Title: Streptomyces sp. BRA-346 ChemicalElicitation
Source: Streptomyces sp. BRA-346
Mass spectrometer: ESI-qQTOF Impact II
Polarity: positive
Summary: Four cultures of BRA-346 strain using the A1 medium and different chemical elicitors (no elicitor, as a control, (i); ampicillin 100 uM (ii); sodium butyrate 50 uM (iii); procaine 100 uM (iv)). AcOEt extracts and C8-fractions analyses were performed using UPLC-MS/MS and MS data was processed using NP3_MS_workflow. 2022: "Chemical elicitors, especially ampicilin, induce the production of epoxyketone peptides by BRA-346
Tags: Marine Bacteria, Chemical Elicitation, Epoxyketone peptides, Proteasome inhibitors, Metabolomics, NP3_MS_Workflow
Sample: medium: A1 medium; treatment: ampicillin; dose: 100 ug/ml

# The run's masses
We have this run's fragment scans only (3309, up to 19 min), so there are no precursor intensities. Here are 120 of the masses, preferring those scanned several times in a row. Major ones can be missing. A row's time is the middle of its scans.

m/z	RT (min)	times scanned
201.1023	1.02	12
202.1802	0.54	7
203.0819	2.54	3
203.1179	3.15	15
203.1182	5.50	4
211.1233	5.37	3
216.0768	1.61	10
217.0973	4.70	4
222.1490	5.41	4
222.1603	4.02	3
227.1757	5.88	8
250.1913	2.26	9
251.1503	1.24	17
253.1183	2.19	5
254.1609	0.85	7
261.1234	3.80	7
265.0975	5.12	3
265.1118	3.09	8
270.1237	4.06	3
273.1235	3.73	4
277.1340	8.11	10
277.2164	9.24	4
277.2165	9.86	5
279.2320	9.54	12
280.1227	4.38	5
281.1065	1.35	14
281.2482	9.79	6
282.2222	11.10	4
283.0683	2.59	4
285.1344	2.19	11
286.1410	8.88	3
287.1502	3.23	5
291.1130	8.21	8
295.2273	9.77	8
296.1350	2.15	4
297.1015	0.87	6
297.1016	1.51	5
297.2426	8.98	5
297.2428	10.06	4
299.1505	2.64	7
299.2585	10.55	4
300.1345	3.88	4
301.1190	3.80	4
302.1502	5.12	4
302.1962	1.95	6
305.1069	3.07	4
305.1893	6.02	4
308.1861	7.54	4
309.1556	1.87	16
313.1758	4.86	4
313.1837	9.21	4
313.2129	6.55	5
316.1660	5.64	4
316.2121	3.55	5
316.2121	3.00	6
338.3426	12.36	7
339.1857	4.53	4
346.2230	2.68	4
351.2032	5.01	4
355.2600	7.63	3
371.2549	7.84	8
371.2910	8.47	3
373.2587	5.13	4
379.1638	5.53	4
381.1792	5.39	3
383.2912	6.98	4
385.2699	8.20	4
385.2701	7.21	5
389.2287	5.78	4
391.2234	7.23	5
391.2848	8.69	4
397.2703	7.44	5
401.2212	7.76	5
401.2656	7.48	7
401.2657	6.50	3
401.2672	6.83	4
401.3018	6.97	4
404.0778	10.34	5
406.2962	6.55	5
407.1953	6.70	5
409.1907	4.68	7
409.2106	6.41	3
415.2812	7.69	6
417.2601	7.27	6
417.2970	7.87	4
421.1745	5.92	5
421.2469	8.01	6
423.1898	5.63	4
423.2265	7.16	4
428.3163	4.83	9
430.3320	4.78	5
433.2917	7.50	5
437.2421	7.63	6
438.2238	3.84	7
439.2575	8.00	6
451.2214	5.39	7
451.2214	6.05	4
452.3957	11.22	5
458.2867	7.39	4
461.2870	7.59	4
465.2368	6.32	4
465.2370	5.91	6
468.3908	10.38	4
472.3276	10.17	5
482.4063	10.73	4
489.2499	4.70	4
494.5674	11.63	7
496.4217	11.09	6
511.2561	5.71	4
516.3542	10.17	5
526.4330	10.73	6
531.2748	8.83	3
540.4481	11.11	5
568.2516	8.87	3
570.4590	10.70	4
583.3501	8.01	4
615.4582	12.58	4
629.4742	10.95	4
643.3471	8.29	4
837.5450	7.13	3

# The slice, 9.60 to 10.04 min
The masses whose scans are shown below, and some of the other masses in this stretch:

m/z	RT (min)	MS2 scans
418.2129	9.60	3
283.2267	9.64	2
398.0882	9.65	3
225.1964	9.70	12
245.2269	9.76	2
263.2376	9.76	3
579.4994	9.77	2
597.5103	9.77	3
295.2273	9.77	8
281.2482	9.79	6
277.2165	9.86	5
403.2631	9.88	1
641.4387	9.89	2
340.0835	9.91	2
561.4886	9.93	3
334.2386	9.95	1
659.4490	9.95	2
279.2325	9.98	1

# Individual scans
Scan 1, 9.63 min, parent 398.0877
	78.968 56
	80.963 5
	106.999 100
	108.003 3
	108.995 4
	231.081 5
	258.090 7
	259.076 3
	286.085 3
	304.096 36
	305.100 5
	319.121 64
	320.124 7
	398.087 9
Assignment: Tentative formulas, best first: C21H20NO3S2+, score 0.22.

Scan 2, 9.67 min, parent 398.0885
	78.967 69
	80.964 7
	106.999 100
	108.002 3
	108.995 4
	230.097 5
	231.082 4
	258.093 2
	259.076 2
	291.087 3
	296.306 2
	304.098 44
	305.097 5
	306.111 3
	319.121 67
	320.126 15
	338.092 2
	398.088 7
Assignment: Tentative formulas, best first: C21H20NO3S2+, score 0.77. Top candidate: [M+H]+ of C21H19NO3S2. If C21H20NO3S2+: assigned ions: 304.098 C19H14NO3+, 231.082 C17H11O+, 230.097 C17H12N+, 108.995 C2H5O3S+, 106.999 C3H7S2+, 80.964 HO3S+, 78.967 CH3S2+.

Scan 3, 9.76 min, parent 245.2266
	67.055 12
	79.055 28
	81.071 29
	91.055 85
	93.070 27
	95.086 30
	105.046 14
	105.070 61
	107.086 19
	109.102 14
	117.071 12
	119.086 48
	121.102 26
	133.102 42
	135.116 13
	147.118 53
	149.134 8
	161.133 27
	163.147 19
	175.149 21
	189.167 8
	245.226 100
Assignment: Ion formula C18H29+; adduct and structure open. Confidence 1.00.
Peak assignments:
m/z 245.226 C18H29+ precursor
m/z 175.149 C13H19+
m/z 161.133 C12H17+
m/z 147.118 C11H15+
m/z 133.102 C10H13+
m/z 121.102 C9H13+
m/z 119.086 C9H11+
m/z 117.071 C9H9+
m/z 109.102 C8H13+
m/z 107.086 C8H11+
m/z 105.070 C8H9+
m/z 95.086 C7H11+
m/z 93.070 C7H9+
m/z 91.055 C7H7+
m/z 81.071 C6H9+
m/z 79.055 C6H7+
m/z 67.055 C5H7+

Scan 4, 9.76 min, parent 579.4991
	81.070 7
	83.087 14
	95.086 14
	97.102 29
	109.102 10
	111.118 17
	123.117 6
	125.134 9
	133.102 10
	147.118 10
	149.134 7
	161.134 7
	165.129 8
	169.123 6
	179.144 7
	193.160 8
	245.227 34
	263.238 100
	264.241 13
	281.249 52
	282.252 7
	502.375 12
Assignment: Ion C36H67O5+, likely [M+H]+ of C36H66O5; structure open. Confidence 0.91. Likely class: Fatty Acyls.
Ranked candidates for C36H66O5 [M+H]+:
CCCCCCC(O)CC=CCCCCCCCC(=O)OC(CC=CCCCCCCCC(=O)O)CCCCCC: 0.22
CCCCCC=CCC(CCCCCCCCC(=O)O)OC(CC=CCCCCC)CCCCCCCCC(=O)O: 0.05
10-[(Z)-10-hydroxyoctadec-12-enoyl]oxyoctadec-12-enoic acid, CCCCCC=CCC(O)CCCCCCCCC(=O)OC(CC=CCCCCC)CCCCCCCCC(=O)O: 0.05
CCCCCCC(CC=CCCCCCCCC(=O)O)OC(CC=CCCCCCCCC(=O)O)CCCCCC: 0.04
something else: 0.64
Peak assignments:
m/z 281.249 C18H33O2+
m/z 263.238 C18H31O+
m/z 245.227 C18H29+
m/z 193.160 C13H21O+
m/z 179.144 C12H19O+
m/z 169.123 C10H17O2+
m/z 165.129 C11H17O+
m/z 161.134 C12H17+
m/z 149.134 C11H17+
m/z 147.118 C11H15+
m/z 133.102 C10H13+
m/z 125.134 C9H17+
m/z 123.117 C9H15+
m/z 111.118 C8H15+
m/z 109.102 C8H13+
m/z 97.102 C7H13+
m/z 95.086 C7H11+
m/z 83.087 C6H11+
m/z 81.070 C6H9+

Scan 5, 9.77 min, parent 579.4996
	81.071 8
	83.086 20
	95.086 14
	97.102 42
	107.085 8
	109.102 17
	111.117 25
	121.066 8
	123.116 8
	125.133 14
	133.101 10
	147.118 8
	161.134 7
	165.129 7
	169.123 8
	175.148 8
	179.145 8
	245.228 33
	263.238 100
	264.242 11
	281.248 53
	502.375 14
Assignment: Ion C36H67O5+, likely [M+H]+ of C36H66O5; structure open. Confidence 0.89.
Ranked candidates for C36H66O5 [M+H]+:
CCCCCCC(O)CC=CCCCCCCCC(=O)OC(CC=CCCCCCCCC(=O)O)CCCCCC: 0.22
CCCCCC=CCC(CCCCCCCCC(=O)O)OC(CC=CCCCCC)CCCCCCCCC(=O)O: 0.05
10-[(Z)-10-hydroxyoctadec-12-enoyl]oxyoctadec-12-enoic acid, CCCCCC=CCC(O)CCCCCCCCC(=O)OC(CC=CCCCCC)CCCCCCCCC(=O)O: 0.05
CCCCCCC(CC=CCCCCCCCC(=O)O)OC(CC=CCCCCCCCC(=O)O)CCCCCC: 0.04
something else: 0.64
Peak assignments:
m/z 281.248 C18H33O2+
m/z 263.238 C18H31O+
m/z 245.228 C18H29+
m/z 179.145 C12H19O+
m/z 175.148 C13H19+
m/z 169.123 C10H17O2+
m/z 165.129 C11H17O+
m/z 161.134 C12H17+
m/z 147.118 C11H15+
m/z 133.101 C10H13+
m/z 125.133 C9H17+
m/z 121.066 C8H9O+
m/z 111.117 C8H15+
m/z 109.102 C8H13+
m/z 107.085 C8H11+
m/z 97.102 C7H13+
m/z 95.086 C7H11+
m/z 83.086 C6H11+
m/z 81.071 C6H9+

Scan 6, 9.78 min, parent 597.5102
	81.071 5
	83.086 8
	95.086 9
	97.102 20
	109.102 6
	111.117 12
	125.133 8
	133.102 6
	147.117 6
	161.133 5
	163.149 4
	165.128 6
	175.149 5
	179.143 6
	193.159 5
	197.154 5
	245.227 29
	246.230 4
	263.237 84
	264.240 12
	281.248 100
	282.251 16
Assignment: Ion formula C36H69O6+; adduct and structure open. Confidence 0.99.
Peak assignments:
m/z 281.248 C18H33O2+
m/z 263.237 C18H31O+
m/z 245.227 C18H29+
m/z 197.154 C12H21O2+
m/z 193.159 C13H21O+
m/z 179.143 C12H19O+
m/z 175.149 C13H19+
m/z 165.128 C11H17O+
m/z 163.149 C12H19+
m/z 161.133 C12H17+
m/z 147.117 C11H15+
m/z 133.102 C10H13+
m/z 125.133 C9H17+
m/z 111.117 C8H15+
m/z 109.102 C8H13+
m/z 97.102 C7H13+
m/z 95.086 C7H11+
m/z 83.086 C6H11+
m/z 81.071 C6H9+

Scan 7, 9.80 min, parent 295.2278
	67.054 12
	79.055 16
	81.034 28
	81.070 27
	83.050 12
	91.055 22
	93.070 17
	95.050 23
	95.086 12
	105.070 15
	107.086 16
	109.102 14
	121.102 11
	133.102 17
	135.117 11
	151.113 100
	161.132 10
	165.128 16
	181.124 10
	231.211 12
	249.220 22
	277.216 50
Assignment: Probably FA 18:3;O, C18H30O3, as [M+H]+. Confidence 0.71.
Peak assignments:
m/z 277.216 C18H29O2+
m/z 231.211 C17H27+
m/z 181.124 C11H17O2+
m/z 165.128 C11H17O+
m/z 161.132 C12H17+
m/z 151.113 C10H15O+
m/z 135.117 C10H15+
m/z 133.102 C10H13+
m/z 121.102 C9H13+
m/z 109.102 C8H13+
m/z 107.086 C8H11+
m/z 105.070 C8H9+
m/z 95.086 C7H11+
m/z 95.050 C6H7O+
m/z 93.070 C7H9+
m/z 91.055 C7H7+
m/z 83.050 C5H7O+
m/z 81.070 C6H9+
m/z 81.034 C5H5O+
m/z 79.055 C6H7+
m/z 67.054 C5H7+

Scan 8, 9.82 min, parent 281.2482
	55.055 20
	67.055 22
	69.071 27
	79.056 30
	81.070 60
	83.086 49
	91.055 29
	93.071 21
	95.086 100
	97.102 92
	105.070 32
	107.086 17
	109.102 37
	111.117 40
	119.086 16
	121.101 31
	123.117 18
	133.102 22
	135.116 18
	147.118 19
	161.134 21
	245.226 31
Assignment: Ion formula C18H33O2+; adduct and structure open. Confidence 1.00. Likely class: Fatty Acyls. Possibly formed in the source.
Peak assignments:
m/z 147.118 C11H15+
m/z 133.102 C10H13+
m/z 123.117 C9H15+
m/z 121.101 C9H13+
m/z 119.086 C9H11+
m/z 111.117 C8H15+
m/z 109.102 C8H13+
m/z 107.086 C8H11+
m/z 105.070 C8H9+
m/z 97.102 C7H13+
m/z 95.086 C7H11+
m/z 93.071 C7H9+
m/z 91.055 C7H7+
m/z 83.086 C6H11+
m/z 81.070 C6H9+
m/z 69.071 C5H9+
m/z 67.055 C5H7+
m/z 55.055 C4H7+

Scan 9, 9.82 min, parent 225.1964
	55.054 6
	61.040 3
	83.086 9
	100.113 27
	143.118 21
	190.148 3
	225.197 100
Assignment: [M+H]+, C13H24N2O, O=C(NC1CCCCC1)NC1CCCCC1, Dicyclohexylurea [level 2] Regioisomers cannot be ruled out by MS2.
Peak assignments:
m/z 225.197 C13H25N2O+ precursor
m/z 143.118 C7H15N2O+ (piece *NC(=O)NC1CCCCC1)
m/z 100.113 C6H14N+ (piece *NC1CCCCC1)
m/z 83.086 C6H11+ (piece *C1CCCCC1)
m/z 55.054 C4H7+

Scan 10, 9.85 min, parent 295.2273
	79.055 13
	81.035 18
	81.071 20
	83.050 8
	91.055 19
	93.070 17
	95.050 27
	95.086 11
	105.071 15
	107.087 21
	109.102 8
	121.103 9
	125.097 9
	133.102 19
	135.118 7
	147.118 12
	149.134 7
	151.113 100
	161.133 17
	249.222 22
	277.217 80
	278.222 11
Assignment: A weak lead: FA 18:3;O, C18H30O3, [M+H]+. Confidence 0.55.
Peak assignments:
m/z 277.217 C18H29O2+
m/z 249.222 C17H29O+
m/z 161.133 C12H17+
m/z 151.113 C10H15O+
m/z 149.134 C11H17+
m/z 147.118 C11H15+
m/z 135.118 C10H15+
m/z 133.102 C10H13+
m/z 125.097 C8H13O+
m/z 121.103 C9H13+
m/z 109.102 C8H13+
m/z 107.087 C8H11+
m/z 105.071 C8H9+
m/z 95.086 C7H11+
m/z 95.050 C6H7O+
m/z 93.070 C7H9+
m/z 91.055 C7H7+
m/z 83.050 C5H7O+
m/z 81.071 C6H9+
m/z 81.035 C5H5O+
m/z 79.055 C6H7+

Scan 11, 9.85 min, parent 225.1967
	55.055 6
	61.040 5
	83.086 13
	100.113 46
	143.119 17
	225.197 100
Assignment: [M+H]+ of C13H24N2O: Dicyclohexylurea, O=C(NC1CCCCC1)NC1CCCCC1. Confidence 0.99. Likely class: Organic carbonic acids and derivatives.
Ranked candidates for C13H24N2O [M+H]+:
Dicyclohexylurea, O=C(NC1CCCCC1)NC1CCCCC1: 0.99
something else: 0.01
Peak assignments:
m/z 225.197 C13H25N2O+ precursor
m/z 143.119 C7H15N2O+ (piece *NC(=O)NC1CCCCC1)
m/z 100.113 C6H14N+ (piece *NC1CCCCC1)
m/z 83.086 C6H11+ (piece *C1CCCCC1)
m/z 55.055 C4H7+

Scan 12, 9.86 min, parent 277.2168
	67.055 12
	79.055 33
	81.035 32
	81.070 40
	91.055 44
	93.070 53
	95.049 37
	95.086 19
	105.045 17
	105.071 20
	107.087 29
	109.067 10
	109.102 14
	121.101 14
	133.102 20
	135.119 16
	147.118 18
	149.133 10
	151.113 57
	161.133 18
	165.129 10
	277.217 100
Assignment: Ion formula C18H29O2+; adduct and structure open. Confidence 1.00.
Peak assignments:
m/z 277.217 C18H29O2+ precursor
m/z 165.129 C11H17O+
m/z 161.133 C12H17+
m/z 151.113 C10H15O+
m/z 149.133 C11H17+
m/z 147.118 C11H15+
m/z 133.102 C10H13+
m/z 121.101 C9H13+
m/z 109.102 C8H13+
m/z 107.087 C8H11+
m/z 105.071 C8H9+
m/z 95.086 C7H11+
m/z 95.049 C6H7O+
m/z 93.070 C7H9+
m/z 91.055 C7H7+
m/z 81.070 C6H9+
m/z 81.035 C5H5O+
m/z 79.055 C6H7+
m/z 67.055 C5H7+

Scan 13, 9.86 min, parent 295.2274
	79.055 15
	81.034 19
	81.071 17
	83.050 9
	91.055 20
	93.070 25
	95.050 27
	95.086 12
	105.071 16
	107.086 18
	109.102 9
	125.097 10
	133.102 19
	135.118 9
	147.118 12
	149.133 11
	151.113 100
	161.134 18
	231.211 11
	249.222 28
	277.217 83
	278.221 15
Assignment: A weak lead: FA 18:3;O, C18H30O3, [M+H]+. Confidence 0.55.
Peak assignments:
m/z 277.217 C18H29O2+
m/z 249.222 C17H29O+
m/z 231.211 C17H27+
m/z 161.134 C12H17+
m/z 151.113 C10H15O+
m/z 149.133 C11H17+
m/z 147.118 C11H15+
m/z 135.118 C10H15+
m/z 133.102 C10H13+
m/z 125.097 C8H13O+
m/z 109.102 C8H13+
m/z 107.086 C8H11+
m/z 105.071 C8H9+
m/z 95.086 C7H11+
m/z 95.050 C6H7O+
m/z 93.070 C7H9+
m/z 91.055 C7H7+
m/z 83.050 C5H7O+
m/z 81.071 C6H9+
m/z 81.034 C5H5O+
m/z 79.055 C6H7+

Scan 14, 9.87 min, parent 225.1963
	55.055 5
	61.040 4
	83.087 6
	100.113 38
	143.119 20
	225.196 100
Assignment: [M+H]+ of C13H24N2O: Dicyclohexylurea, O=C(NC1CCCCC1)NC1CCCCC1. Confidence 0.99. Likely class: Organic carbonic acids and derivatives.
Ranked candidates for C13H24N2O [M+H]+:
Dicyclohexylurea, O=C(NC1CCCCC1)NC1CCCCC1: 0.99
something else: 0.01
Peak assignments:
m/z 225.196 C13H25N2O+ precursor
m/z 143.119 C7H15N2O+ (piece *NC(=O)NC1CCCCC1)
m/z 100.113 C6H14N+ (piece *NC1CCCCC1)
m/z 55.055 C4H7+

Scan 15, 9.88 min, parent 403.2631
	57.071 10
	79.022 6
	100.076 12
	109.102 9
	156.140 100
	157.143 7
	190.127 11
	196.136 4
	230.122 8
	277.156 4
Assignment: Tentative formulas, best first: C20H39N2O4S+, score 0.51. Top candidate: [M+H]+ of C20H38N2O4S. If C20H39N2O4S+: fragments: 230.122 C11H20NO2S+, 190.127 C9H20NOS+, 156.140 C9H18NO+, 109.102 C8H13+, 100.076 C5H10NO+, 79.022 C2H7OS+, 57.071 C4H9+.

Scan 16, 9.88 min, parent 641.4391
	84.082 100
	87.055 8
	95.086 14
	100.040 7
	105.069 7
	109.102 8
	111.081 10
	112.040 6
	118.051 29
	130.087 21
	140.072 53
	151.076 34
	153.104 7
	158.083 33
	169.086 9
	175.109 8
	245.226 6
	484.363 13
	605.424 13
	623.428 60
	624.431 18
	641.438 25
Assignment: Neutral losses: H2O to 623.428. Fragments with one fitting formula: 140.072 C7H10NO2+, 130.087 C6H12NO2+, 118.051 C4H8NO3+, 112.040 C5H6NO2+, 111.081 C7H11O+, 109.102 C8H13+, 100.040 C4H6NO2+, 95.086 C7H11+, 87.055 C3H7N2O+, 84.082 C5H10N+. Often a marker: 84.082 (lysine or pipecolate immonium); isomers are possible.

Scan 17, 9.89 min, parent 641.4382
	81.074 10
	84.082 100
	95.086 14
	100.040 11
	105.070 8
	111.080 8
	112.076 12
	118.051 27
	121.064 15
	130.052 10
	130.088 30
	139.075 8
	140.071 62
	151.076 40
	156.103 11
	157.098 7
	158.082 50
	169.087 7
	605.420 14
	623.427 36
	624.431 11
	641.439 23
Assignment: Formula only (level 4): ion C34H61N2O9+; adduct uncertain.
Peak assignments:
m/z 641.439 C34H61N2O9+ precursor
m/z 623.427 C34H59N2O8+
m/z 605.420 C34H57N2O7+
m/z 169.087 C9H13O3+
m/z 158.082 C7H12NO3+
m/z 157.098 C7H13N2O2+
m/z 156.103 C8H14NO2+
m/z 151.076 C9H11O2+
m/z 140.071 C7H10NO2+
m/z 139.075 C8H11O2+
m/z 130.088 C6H12NO2+
m/z 121.064 C8H9O+
m/z 118.051 C4H8NO3+
m/z 112.076 C6H10NO+
m/z 111.080 C7H11O+
m/z 105.070 C8H9+
m/z 100.040 C4H6NO2+
m/z 95.086 C7H11+
m/z 84.082 C5H10N+

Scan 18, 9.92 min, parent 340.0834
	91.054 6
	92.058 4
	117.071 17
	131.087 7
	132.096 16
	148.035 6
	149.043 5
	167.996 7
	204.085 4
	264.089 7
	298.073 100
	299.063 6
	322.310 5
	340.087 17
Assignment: Neutral losses: C2H2O to 298.073. Fragments with one fitting formula: 117.071 C9H9+, 91.054 C7H7+.

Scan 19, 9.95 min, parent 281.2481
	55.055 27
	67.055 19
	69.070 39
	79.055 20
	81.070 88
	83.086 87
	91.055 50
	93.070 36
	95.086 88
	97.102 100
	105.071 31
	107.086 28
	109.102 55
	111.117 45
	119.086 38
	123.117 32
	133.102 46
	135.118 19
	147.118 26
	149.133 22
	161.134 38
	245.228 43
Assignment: Ion formula C18H33O2+; adduct and structure open. Confidence 1.00. Likely class: Fatty Acyls.
Peak assignments:
m/z 245.228 C18H29+
m/z 149.133 C11H17+
m/z 147.118 C11H15+
m/z 135.118 C10H15+
m/z 133.102 C10H13+
m/z 123.117 C9H15+
m/z 119.086 C9H11+
m/z 111.117 C8H15+
m/z 109.102 C8H13+
m/z 107.086 C8H11+
m/z 105.071 C8H9+
m/z 97.102 C7H13+
m/z 95.086 C7H11+
m/z 93.070 C7H9+
m/z 91.055 C7H7+
m/z 83.086 C6H11+
m/z 81.070 C6H9+
m/z 79.055 C6H7+
m/z 69.070 C5H9+
m/z 67.055 C5H7+
m/z 55.055 C4H7+

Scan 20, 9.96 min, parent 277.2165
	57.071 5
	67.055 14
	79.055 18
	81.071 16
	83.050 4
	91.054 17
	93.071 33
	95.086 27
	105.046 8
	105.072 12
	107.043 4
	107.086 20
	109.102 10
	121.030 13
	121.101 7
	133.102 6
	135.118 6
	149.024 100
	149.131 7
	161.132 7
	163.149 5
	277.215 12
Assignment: Ion formula C18H29O2+; adduct and structure open. Confidence 0.99.
Peak assignments:
m/z 277.215 C18H29O2+ precursor
m/z 163.149 C12H19+
m/z 135.118 C10H15+
m/z 133.102 C10H13+
m/z 121.101 C9H13+
m/z 121.030 C7H5O2+
m/z 109.102 C8H13+
m/z 107.086 C8H11+
m/z 95.086 C7H11+
m/z 93.071 C7H9+
m/z 91.054 C7H7+
m/z 83.050 C5H7O+
m/z 81.071 C6H9+
m/z 79.055 C6H7+
m/z 67.055 C5H7+
m/z 57.071 C4H9+

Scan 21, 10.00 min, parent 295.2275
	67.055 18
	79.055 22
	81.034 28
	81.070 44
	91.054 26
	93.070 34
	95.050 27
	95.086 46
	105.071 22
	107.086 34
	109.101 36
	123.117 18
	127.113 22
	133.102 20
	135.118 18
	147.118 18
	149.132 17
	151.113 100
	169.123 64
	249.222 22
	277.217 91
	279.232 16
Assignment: A weak lead: FA 18:3;O, C18H30O3, [M+H]+. Confidence 0.70.
Peak assignments:
m/z 277.217 C18H29O2+
m/z 249.222 C17H29O+
m/z 169.123 C10H17O2+
m/z 151.113 C10H15O+
m/z 149.132 C11H17+
m/z 147.118 C11H15+
m/z 135.118 C10H15+
m/z 133.102 C10H13+
m/z 127.113 C8H15O+
m/z 123.117 C9H15+
m/z 109.101 C8H13+
m/z 107.086 C8H11+
m/z 105.071 C8H9+
m/z 95.086 C7H11+
m/z 95.050 C6H7O+
m/z 93.070 C7H9+
m/z 91.054 C7H7+
m/z 81.070 C6H9+
m/z 81.034 C5H5O+
m/z 79.055 C6H7+
m/z 67.055 C5H7+

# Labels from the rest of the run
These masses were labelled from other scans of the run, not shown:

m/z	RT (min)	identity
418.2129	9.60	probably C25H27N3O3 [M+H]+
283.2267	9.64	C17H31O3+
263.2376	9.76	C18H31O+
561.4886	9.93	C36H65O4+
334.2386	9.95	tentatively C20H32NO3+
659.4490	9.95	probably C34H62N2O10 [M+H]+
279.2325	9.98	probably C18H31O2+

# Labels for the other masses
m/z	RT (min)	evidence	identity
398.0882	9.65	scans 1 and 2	not assigned
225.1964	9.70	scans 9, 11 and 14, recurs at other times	putatively Dicyclohexylurea, C13H24N2O [M+H]+, usually a lab contaminant (perhaps background, or a peak's tail)
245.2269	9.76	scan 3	C18H29+
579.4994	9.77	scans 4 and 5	probably C36H66O5 [M+H]+
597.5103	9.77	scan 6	C36H69O6+
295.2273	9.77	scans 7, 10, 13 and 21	likely FA 18:3;O, C18H30O3 [M+H]+
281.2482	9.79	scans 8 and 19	C18H33O2+
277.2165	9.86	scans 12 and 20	C18H29O2+
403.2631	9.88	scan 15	not assigned
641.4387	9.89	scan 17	C34H61N2O9+
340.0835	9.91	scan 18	not assigned